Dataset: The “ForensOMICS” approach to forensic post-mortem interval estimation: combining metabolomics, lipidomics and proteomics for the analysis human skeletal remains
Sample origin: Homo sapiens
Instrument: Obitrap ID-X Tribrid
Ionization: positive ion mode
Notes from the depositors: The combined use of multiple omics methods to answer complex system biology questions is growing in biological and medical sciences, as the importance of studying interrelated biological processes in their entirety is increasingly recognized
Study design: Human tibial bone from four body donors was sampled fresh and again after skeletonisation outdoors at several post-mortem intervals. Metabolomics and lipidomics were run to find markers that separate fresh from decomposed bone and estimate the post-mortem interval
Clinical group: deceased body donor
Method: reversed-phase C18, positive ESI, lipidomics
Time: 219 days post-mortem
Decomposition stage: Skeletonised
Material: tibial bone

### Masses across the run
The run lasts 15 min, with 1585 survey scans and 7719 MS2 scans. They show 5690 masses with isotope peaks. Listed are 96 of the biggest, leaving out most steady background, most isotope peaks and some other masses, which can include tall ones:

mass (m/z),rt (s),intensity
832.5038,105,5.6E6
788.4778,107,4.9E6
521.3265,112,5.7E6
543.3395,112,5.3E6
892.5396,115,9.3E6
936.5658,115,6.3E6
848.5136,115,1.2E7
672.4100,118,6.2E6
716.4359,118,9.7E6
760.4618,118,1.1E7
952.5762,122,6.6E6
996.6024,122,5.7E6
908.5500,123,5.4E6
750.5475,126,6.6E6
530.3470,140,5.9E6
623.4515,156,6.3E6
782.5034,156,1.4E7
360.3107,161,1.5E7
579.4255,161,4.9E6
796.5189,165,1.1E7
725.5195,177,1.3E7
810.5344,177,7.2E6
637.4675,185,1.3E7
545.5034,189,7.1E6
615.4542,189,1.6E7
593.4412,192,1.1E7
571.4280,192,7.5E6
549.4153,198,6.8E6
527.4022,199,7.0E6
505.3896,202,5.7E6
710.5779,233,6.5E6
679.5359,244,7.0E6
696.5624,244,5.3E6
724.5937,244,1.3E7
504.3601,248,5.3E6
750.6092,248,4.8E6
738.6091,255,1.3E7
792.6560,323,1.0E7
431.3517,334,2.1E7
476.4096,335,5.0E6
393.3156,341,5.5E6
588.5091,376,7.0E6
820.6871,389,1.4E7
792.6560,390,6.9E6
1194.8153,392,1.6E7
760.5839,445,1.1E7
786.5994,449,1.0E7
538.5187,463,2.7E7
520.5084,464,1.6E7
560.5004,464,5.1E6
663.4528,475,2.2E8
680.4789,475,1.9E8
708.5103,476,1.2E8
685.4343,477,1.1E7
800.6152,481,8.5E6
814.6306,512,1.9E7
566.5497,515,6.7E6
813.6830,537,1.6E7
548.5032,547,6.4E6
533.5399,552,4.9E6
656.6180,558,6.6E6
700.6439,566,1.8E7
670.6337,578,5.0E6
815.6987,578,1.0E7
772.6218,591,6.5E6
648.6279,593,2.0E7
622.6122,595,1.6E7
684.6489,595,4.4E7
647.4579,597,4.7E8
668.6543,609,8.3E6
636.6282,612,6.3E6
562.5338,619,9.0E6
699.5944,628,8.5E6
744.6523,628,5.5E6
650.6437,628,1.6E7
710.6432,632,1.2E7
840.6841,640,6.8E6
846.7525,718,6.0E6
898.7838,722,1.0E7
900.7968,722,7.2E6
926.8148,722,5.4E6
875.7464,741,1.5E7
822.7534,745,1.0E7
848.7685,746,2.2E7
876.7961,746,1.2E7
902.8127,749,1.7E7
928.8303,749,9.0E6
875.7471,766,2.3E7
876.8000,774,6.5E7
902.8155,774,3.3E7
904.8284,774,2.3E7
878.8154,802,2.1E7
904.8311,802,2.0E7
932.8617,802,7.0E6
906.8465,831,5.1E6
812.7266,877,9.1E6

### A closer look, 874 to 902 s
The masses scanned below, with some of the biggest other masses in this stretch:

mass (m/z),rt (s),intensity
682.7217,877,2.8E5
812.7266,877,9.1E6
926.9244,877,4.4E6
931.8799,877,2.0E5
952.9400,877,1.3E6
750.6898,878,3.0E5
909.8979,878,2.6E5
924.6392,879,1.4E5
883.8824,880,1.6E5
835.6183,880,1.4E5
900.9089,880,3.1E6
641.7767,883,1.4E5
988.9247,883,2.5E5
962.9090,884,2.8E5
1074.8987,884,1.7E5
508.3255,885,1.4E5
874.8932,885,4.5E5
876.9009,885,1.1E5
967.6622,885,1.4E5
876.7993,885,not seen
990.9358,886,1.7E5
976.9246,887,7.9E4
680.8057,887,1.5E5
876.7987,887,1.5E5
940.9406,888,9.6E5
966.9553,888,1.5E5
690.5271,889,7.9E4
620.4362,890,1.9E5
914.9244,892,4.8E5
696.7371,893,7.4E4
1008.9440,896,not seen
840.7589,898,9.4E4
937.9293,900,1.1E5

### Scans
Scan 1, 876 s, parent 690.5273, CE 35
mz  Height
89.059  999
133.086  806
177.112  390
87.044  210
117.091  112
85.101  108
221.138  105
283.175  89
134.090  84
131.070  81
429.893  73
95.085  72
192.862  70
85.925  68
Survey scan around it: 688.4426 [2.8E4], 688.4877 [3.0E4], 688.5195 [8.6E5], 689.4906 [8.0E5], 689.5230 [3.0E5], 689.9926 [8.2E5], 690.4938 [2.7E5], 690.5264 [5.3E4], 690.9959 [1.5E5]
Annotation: Small ions: 131.070 C6H11O3+, 117.091 C6H13O2+, 89.059 C4H9O2+, 87.044 C4H7O2+, 85.101 C6H13+. Commonly read as 89.059 (polyethylene glycol unit), though other structures fit. The spectrum may be mixed.

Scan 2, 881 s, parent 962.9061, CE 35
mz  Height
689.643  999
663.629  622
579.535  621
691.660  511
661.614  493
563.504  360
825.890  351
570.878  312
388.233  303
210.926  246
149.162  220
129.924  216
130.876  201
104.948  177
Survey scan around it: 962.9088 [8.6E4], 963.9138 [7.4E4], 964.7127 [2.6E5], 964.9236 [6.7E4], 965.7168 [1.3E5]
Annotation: Lipid: TG 58:1 (C61H116O6, [M+NH4]+). Only the total of carbons and double bonds is known.

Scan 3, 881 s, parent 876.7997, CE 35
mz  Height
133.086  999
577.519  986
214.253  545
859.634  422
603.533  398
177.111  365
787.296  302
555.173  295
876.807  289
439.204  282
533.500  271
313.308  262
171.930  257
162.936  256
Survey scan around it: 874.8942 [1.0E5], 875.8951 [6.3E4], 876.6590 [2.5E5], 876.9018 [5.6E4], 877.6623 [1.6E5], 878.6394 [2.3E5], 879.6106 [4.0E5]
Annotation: triacylglycerol; TG 52:2; C55H102O6; [M+NH4]+. Only the total of carbons and double bonds is known.

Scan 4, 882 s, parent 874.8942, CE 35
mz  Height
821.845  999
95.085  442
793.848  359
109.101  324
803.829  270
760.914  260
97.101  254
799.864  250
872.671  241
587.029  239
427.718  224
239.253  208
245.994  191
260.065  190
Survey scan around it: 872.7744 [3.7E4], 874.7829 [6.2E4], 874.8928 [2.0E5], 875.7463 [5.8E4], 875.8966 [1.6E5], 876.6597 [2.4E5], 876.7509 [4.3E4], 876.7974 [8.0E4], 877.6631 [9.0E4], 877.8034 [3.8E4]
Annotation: Small ions: 109.101 C8H13+, 97.101 C7H13+, 95.085 C7H11+.

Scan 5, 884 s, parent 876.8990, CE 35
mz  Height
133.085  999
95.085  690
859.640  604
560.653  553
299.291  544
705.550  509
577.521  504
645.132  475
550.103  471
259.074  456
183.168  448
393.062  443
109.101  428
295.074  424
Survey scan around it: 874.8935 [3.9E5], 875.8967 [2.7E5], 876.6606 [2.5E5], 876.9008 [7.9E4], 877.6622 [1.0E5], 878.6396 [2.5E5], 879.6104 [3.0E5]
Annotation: Small ions: 109.101 C8H13+, 95.085 C7H11+. The spectrum may be mixed.

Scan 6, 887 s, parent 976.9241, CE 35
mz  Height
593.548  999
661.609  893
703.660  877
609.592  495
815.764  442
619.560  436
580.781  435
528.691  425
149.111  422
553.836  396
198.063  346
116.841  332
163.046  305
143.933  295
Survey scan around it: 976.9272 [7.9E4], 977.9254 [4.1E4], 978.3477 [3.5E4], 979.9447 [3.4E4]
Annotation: triacylglycerol; TG 59:1; C62H118O6; [M+NH4]+. Sum composition; the individual chains are not resolved.

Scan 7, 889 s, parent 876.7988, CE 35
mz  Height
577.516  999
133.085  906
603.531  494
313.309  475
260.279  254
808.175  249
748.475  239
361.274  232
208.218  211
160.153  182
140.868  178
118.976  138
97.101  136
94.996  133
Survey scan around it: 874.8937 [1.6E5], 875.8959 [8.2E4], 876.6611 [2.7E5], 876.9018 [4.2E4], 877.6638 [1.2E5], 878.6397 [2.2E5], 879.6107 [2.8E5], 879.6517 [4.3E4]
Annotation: Composition C55H106NO6+; not identified further. Class: Glycerolipids.

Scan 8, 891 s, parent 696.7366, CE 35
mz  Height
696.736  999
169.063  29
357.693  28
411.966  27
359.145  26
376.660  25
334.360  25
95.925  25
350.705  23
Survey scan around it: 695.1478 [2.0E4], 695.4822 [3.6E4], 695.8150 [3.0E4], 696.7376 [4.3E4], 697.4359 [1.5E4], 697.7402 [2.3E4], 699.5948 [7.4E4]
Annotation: Likely inorganic or metal-containing ion.

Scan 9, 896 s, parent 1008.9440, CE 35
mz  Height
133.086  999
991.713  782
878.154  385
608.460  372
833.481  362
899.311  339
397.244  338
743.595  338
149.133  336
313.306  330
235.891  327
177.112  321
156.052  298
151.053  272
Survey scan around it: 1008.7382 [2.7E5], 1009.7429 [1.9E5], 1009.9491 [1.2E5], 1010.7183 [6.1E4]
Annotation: Small ions: 149.133 C11H17+.

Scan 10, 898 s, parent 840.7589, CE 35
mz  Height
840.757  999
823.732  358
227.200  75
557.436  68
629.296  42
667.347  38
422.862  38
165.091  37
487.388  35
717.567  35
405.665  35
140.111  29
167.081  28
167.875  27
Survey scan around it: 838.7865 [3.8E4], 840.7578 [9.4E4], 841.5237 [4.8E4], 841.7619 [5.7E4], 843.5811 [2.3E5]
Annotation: Losses from the precursor: NH3 to 823.732. Small ions: 167.081 C8H11N2O2+, 165.091 C10H13O2+.

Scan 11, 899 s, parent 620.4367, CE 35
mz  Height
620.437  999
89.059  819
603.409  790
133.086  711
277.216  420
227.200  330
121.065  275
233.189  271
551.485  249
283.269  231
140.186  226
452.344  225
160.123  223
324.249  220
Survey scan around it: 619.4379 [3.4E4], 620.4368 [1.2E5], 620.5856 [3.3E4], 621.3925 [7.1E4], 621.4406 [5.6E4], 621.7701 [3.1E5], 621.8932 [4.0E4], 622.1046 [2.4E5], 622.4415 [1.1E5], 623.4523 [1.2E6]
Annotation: C32H62NO10+; most likely C32H58O10 as [M+NH4]+. No structure assigned.
Ranked candidates for C32H58O10 [M+NH4]+:
Igepal CA, CC(C)(C)CC(C)(C)c1ccc(OCCOCCOCCOCCOCCOCCOCCOCCOCCO)cc1: 0.29
CCCCCCCCc1ccc(OCCOCCOCCOCCOCCOCCOCCOCCOCCO)cc1: 0.17
CCCCCCCCc1ccccc1OCCOCCOCCOCCOCCOCCOCCOCCOCCO: 0.03
other: 0.51

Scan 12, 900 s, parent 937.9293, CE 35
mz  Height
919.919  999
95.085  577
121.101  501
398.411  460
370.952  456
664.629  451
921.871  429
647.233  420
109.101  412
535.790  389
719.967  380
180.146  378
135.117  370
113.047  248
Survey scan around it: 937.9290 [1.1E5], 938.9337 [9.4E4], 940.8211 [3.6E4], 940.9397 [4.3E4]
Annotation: Losses from the precursor: H2O to 919.919. Small ions: 135.117 C10H15+, 121.101 C9H13+, 109.101 C8H13+, 95.085 C7H11+.

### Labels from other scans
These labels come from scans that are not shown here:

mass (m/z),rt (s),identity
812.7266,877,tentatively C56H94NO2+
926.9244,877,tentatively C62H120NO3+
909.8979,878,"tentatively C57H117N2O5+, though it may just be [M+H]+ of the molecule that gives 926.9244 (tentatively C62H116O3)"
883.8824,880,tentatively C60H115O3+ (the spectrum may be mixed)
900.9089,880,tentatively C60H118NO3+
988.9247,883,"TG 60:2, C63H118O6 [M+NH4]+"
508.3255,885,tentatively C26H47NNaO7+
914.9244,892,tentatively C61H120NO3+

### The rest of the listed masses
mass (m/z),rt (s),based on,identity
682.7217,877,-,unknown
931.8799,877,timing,probably [M+Na]+ of the molecule that gives 926.9244 (tentatively C62H116O3)
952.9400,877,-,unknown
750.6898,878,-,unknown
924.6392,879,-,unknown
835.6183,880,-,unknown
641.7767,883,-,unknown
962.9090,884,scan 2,"TG 58:1, C61H116O6 [M+NH4]+"
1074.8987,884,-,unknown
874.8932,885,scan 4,unknown
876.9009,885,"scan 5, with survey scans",probably an isotope peak of 874.8932
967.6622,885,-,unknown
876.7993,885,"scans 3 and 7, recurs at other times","TG 52:2, C55H102O6 [M+NH4]+ (not in the survey scan, so doubtful) (perhaps background, or a peak's tail)"
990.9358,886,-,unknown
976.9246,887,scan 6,"TG 59:1, C62H118O6 [M+NH4]+"
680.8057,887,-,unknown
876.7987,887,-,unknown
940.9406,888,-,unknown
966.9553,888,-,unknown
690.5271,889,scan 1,unknown
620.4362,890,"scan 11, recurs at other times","probably C32H58O10 [M+NH4]+ (perhaps background, or a peak's tail)"
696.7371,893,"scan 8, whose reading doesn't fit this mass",unknown
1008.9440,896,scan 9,unknown
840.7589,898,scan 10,unknown
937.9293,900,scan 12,unknown

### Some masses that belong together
- At 877 s, 2 masses probably come from one molecule, C62H116O3: 926.9244 [M+NH4]+ and 931.8799 [M+Na]+.